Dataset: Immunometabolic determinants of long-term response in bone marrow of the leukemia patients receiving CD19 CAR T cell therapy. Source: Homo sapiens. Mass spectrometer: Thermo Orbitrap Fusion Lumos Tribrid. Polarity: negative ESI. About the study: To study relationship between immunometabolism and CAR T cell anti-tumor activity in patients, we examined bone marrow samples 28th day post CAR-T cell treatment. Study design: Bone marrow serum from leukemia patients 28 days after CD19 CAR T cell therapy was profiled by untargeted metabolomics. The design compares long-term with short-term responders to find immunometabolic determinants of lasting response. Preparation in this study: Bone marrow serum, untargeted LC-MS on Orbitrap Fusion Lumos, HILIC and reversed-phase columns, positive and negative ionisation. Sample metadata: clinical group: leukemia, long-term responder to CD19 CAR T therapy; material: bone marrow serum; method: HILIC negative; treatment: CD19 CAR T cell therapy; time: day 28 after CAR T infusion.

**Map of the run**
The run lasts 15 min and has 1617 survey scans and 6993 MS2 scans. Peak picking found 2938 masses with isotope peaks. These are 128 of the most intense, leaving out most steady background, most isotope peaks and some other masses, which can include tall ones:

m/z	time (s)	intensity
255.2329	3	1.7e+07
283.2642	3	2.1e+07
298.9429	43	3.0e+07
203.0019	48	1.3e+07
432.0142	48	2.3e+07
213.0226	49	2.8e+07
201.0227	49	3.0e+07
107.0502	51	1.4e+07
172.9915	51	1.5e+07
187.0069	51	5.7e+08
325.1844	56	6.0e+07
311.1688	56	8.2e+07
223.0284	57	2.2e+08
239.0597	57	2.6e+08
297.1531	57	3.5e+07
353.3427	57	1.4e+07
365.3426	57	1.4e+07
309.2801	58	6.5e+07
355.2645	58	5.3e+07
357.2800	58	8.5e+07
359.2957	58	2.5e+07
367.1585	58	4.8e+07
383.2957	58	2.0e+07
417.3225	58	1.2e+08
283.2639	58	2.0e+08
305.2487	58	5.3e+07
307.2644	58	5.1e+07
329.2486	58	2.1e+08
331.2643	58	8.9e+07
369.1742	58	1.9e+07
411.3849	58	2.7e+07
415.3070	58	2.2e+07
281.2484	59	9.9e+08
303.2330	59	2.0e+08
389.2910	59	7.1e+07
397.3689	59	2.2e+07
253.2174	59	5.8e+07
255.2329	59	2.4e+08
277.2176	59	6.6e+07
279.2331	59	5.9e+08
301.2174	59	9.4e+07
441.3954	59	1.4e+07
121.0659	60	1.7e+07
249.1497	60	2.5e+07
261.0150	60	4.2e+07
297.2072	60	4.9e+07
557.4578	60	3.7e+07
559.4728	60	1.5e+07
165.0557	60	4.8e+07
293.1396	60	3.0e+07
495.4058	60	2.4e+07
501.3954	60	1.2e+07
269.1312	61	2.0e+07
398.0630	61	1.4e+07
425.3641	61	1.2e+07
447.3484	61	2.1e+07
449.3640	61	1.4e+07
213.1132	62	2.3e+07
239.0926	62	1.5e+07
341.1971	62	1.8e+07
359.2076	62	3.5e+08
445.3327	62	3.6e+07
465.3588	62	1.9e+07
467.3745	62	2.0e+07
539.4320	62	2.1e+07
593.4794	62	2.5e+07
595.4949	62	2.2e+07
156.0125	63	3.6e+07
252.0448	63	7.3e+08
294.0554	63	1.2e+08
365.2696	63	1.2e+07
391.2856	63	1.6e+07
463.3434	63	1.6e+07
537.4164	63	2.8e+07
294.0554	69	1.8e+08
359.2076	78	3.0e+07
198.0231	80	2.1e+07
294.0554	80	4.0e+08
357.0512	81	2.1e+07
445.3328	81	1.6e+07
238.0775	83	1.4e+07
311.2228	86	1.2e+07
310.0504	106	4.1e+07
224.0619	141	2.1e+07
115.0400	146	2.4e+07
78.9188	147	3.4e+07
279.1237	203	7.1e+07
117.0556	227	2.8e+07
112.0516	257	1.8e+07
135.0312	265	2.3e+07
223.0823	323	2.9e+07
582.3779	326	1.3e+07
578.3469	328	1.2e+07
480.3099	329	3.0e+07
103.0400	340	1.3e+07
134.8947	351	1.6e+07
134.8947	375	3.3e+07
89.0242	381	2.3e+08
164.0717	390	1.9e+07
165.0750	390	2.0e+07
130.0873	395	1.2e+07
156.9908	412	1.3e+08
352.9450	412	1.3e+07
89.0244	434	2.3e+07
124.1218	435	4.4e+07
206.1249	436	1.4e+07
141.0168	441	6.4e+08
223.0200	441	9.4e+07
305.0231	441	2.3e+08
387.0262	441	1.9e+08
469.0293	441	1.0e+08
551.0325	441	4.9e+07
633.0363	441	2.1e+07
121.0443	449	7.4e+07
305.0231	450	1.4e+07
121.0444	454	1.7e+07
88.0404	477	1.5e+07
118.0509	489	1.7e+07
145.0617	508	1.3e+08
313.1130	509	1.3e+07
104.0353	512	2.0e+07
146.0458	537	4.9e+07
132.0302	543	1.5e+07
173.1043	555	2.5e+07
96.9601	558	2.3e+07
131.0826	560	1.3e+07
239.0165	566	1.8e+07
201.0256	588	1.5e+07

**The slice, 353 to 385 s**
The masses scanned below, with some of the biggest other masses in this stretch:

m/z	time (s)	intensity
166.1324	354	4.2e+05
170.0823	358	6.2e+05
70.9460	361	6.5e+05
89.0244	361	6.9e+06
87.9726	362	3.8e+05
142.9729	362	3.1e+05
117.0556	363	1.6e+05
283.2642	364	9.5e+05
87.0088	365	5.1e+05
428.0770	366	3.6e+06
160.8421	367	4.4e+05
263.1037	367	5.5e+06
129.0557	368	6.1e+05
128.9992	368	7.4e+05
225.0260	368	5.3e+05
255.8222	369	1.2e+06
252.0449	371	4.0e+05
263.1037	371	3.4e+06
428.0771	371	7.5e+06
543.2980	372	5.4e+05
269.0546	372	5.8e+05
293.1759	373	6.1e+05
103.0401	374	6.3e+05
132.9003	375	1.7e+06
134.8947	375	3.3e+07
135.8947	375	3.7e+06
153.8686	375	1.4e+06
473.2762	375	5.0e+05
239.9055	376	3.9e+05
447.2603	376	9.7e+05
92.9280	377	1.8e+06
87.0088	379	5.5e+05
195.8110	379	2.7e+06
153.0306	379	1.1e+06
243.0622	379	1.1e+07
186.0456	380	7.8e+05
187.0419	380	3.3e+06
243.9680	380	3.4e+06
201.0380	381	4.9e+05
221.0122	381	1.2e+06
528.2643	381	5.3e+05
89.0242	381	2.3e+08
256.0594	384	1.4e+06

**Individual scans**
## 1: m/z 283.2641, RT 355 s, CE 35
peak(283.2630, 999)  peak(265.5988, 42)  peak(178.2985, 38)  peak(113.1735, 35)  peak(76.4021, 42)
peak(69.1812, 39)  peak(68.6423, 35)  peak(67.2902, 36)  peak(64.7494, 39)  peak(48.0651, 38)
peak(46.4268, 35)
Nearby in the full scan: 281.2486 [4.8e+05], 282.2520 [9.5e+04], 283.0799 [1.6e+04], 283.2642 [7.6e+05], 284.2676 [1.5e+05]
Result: Ion formula C18H35O2-; adduct and structure open. This scan alone may not settle the call.

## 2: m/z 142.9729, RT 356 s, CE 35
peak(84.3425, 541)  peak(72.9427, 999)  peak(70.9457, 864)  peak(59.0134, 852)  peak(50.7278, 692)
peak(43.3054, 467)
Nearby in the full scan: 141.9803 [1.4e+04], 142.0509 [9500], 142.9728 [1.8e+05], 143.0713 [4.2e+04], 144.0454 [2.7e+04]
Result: Likely inorganic or metal-containing ion. This scan alone may not settle the call. Estimated probability 0.78.

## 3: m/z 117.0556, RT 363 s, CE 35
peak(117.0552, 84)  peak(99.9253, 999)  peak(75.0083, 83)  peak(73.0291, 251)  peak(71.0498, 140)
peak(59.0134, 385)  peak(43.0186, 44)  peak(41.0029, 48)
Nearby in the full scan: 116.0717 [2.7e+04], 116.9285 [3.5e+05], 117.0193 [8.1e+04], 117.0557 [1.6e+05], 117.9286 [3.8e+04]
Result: Ion formula C5H9O3-; adduct and structure open. The spectrum may be mixed.

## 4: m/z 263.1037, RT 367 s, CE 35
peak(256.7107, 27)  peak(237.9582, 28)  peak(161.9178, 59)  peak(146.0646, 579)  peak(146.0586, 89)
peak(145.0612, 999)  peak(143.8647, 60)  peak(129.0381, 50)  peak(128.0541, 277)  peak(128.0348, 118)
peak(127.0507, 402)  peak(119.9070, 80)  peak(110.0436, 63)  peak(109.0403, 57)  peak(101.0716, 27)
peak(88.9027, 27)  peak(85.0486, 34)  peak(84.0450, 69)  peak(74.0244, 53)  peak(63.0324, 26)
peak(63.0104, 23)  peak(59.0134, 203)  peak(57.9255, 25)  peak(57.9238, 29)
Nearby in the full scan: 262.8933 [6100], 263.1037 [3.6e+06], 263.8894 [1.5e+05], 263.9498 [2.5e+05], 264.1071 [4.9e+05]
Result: Phenylacetylglutamine, NC(=O)CCC(NC(=O)Cc1ccccc1)C(=O)O or a close isomer (C13H16N2O4, [M-H]-). Estimated probability 0.90.
Ranked candidates for C13H16N2O4 [M-H]-:
Phenylacetylglutamine, NC(=O)CCC(NC(=O)Cc1ccccc1)C(=O)O 0.44
none of these 0.56
Fragment ions:
m/z 145.0612 C5H9N2O3-
m/z 128.0348 C5H6NO3-
m/z 127.0507 C5H7N2O2-
m/z 109.0403 C5H5N2O-
m/z 84.0450 C4H6NO-
m/z 74.0244 C2H4NO2-
m/z 59.0134 C2H3O2-

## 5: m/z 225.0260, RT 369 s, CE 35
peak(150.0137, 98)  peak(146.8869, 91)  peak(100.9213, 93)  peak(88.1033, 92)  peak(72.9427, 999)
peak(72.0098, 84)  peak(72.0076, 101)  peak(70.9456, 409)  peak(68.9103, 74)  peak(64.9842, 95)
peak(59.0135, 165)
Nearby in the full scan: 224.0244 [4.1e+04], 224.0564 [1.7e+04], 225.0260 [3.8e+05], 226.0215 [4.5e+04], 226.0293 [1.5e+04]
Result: Likely inorganic or metal-containing ion. Estimated probability 0.80.

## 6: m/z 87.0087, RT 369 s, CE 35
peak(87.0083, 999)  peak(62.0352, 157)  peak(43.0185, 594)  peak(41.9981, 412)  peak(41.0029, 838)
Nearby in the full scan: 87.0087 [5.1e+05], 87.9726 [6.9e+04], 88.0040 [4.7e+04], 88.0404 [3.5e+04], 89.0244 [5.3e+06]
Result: Ion formula C3H3O3-; adduct and structure open. Estimated probability 1.00.
Fragment ions:
m/z 87.0083 C3H3O3- (precursor)
m/z 43.0185 C2H3O- (loss of CO2)
m/z 41.0029 C2HO- (loss of CH2O2)

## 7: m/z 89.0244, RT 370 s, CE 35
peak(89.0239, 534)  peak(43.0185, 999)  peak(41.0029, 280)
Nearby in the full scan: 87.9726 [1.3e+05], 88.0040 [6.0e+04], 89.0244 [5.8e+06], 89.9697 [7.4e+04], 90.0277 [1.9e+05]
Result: Ion formula C3H5O3-; adduct and structure open. Estimated probability 1.00.
Fragment ions:
m/z 89.0239 C3H5O3- (precursor)
m/z 43.0185 C2H3O- (loss of CH2O2)
m/z 41.0029 C2HO- (loss of CH4O2)

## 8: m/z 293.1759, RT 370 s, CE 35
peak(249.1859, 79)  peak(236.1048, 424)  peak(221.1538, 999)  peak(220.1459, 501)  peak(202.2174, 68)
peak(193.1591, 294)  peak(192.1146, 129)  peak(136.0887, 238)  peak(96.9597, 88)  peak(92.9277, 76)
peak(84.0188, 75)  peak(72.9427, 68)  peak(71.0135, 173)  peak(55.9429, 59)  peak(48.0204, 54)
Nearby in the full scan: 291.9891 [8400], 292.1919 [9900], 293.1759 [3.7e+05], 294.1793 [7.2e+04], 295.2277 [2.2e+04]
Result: Ion formula C17H25O4-; adduct and structure open. Estimated probability 1.00.
Fragment ions:
m/z 236.1048 C13H16O4-•
m/z 221.1538 C14H21O2- (loss of C3H4O2)
m/z 220.1459 C14H20O2-•
m/z 193.1591 C13H21O-
m/z 192.1146 C12H16O2-•
m/z 136.0887 C9H12O-•
m/z 71.0135 C3H3O2-

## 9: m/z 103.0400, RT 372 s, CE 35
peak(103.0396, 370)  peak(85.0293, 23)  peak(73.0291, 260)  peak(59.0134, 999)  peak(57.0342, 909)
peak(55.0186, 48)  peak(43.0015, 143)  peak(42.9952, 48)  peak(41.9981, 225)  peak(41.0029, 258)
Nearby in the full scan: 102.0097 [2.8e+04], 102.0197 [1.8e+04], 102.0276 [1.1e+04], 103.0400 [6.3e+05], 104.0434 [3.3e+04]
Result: Ion formula C4H7O3-; adduct and structure open. Estimated probability 1.00.
Fragment ions:
m/z 103.0396 C4H7O3- (precursor)
m/z 73.0291 C3H5O2- (loss of CH2O)
m/z 59.0134 C2H3O2- (loss of C2H4O)
m/z 57.0342 C3H5O- (loss of CH2O2)
m/z 55.0186 C3H3O- (loss of CH4O2)
m/z 41.0029 C2HO- (loss of C2H6O2)

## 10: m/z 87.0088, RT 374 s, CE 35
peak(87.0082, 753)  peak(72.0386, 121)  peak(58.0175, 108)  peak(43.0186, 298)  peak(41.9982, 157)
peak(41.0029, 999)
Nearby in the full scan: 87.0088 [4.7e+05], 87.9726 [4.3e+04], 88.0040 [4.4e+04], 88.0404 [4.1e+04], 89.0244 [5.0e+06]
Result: Ion formula C3H3O3-; adduct and structure open. Estimated probability 1.00.
Fragment ions:
m/z 87.0082 C3H3O3- (precursor)
m/z 43.0186 C2H3O- (loss of CO2)
m/z 41.0029 C2HO- (loss of CH2O2)

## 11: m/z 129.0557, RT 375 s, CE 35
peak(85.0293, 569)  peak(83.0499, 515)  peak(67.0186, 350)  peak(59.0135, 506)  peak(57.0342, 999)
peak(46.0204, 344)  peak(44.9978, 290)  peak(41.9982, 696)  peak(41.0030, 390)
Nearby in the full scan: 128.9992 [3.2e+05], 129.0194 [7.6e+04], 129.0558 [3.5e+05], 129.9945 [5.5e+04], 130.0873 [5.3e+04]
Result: Ion formula C6H9O3-; adduct and structure open. Estimated probability 1.00.
Fragment ions:
m/z 85.0293 C4H5O2- (loss of C2H4O)
m/z 83.0499 C5H7O- (loss of CH2O2)
m/z 67.0186 C4H3O- (loss of C2H6O2)
m/z 59.0135 C2H3O2- (loss of C4H6O)
m/z 57.0342 C3H5O- (loss of C3H4O2)
m/z 44.9978 CHO2- (loss of C5H8O)
m/z 41.0030 C2HO- (loss of C4H8O2)

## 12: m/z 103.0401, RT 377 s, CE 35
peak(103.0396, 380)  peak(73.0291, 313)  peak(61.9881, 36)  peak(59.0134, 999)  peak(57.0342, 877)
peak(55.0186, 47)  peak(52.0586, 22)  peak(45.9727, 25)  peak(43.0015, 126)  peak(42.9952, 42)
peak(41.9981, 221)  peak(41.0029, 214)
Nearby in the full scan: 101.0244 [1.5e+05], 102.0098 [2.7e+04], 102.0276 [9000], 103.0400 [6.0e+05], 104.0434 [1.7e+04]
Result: Ion formula C4H7O3-; adduct and structure open. Estimated probability 1.00.
Fragment ions:
m/z 103.0396 C4H7O3- (precursor)
m/z 73.0291 C3H5O2- (loss of CH2O)
m/z 59.0134 C2H3O2- (loss of C2H4O)
m/z 57.0342 C3H5O- (loss of CH2O2)
m/z 55.0186 C3H3O- (loss of CH4O2)
m/z 41.0029 C2HO- (loss of C2H6O2)

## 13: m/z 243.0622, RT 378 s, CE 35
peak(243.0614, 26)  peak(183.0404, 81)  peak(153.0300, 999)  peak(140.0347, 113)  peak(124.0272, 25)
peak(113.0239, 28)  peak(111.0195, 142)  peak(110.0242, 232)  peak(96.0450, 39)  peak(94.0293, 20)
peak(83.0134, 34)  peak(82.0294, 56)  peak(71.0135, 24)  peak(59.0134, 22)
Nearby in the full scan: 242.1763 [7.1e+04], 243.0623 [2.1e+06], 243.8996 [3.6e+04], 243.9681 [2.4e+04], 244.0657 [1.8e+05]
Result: Neutral formula C9H12N2O6 ([M-H]-); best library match Pseudouridine, SMILES O=c1[nH]cc(C2OC(CO)C(O)C2O)c(=O)[nH]1. Stereochemistry is not determined.
Fragment ions:
m/z 243.0614 C9H11N2O6- (precursor)
m/z 183.0404 C7H7N2O4- (loss of C2H4O2)
m/z 153.0300 C6H5N2O3- (loss of C3H6O3)
m/z 140.0347 C6H6NO3-
m/z 111.0195 C4H3N2O2-
m/z 110.0242 C5H4NO2-
m/z 96.0450 C5H6NO-
m/z 83.0134 C4H3O2-
m/z 82.0294 C4H4NO-
m/z 71.0135 C3H3O2-
m/z 59.0134 C2H3O2-

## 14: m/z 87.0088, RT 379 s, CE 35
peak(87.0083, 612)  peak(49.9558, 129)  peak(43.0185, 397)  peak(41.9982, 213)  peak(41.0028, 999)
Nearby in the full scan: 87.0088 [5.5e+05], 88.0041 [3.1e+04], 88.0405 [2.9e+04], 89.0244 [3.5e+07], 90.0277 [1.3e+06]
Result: Ion formula C3H3O3-; adduct and structure open. Estimated probability 1.00.
Fragment ions:
m/z 87.0083 C3H3O3- (precursor)
m/z 43.0185 C2H3O- (loss of CO2)
m/z 41.0028 C2HO- (loss of CH2O2)

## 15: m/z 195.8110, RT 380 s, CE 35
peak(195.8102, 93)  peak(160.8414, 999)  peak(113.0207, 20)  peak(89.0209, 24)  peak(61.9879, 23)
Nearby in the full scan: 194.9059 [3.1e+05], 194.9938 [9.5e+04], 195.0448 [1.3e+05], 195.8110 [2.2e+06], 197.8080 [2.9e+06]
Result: Likely inorganic or metal-containing ion. This scan alone may not settle the call. Estimated probability 0.78.

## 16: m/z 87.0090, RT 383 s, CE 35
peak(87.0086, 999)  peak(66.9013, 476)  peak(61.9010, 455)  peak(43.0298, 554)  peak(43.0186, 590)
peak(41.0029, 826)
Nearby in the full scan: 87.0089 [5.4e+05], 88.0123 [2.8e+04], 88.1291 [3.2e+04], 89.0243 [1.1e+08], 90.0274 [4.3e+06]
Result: Ion formula C3H3O3-; adduct and structure open.

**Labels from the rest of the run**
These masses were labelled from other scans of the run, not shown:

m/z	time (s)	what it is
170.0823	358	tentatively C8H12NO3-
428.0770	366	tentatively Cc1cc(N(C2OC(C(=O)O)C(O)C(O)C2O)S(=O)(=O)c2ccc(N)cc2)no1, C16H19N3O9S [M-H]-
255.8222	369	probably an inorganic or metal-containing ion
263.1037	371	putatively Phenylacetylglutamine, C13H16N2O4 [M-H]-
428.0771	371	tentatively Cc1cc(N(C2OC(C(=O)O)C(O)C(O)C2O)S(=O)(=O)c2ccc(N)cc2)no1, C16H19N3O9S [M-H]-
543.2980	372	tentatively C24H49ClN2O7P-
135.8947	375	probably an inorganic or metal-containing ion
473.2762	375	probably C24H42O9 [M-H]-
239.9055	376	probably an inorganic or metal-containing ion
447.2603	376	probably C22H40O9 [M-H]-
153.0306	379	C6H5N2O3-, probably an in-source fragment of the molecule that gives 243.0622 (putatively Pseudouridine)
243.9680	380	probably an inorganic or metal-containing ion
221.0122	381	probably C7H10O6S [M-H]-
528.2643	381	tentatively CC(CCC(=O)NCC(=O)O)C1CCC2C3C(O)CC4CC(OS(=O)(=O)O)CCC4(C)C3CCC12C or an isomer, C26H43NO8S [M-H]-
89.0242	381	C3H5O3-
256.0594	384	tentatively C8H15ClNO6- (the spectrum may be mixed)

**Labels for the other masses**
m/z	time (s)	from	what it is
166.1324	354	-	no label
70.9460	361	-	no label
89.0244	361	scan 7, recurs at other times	C3H5O3- (perhaps background, or a peak's tail)
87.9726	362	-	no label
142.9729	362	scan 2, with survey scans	probably an isotope peak of 140.9758
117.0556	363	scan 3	probably C5H9O3- (the spectrum may be mixed)
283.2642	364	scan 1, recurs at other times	probably C18H35O2- (perhaps background, or a peak's tail)
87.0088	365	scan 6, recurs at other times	C3H3O3- (perhaps background, or a peak's tail)
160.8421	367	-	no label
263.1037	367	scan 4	Phenylacetylglutamine or an isomer, C13H16N2O4 [M-H]-
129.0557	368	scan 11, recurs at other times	C6H9O3- (perhaps background, or a peak's tail)
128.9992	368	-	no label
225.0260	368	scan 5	probably an inorganic or metal-containing ion
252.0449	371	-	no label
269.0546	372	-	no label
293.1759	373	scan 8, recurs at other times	C17H25O4- (perhaps background, or a peak's tail)
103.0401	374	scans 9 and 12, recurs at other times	C4H7O3- (perhaps background, or a peak's tail)
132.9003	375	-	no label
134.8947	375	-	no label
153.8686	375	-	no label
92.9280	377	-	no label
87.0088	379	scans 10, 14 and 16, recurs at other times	C3H3O3- (perhaps background, or a peak's tail)
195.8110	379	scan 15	probably an inorganic or metal-containing ion
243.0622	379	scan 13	putatively Pseudouridine, C9H12N2O6 [M-H]-
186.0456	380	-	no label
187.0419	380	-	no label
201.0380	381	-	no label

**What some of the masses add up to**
- At 379 s, 2 masses probably come from one molecule, putatively Pseudouridine (C9H12N2O6): 243.0622 [M-H]- and 153.0306 fragment.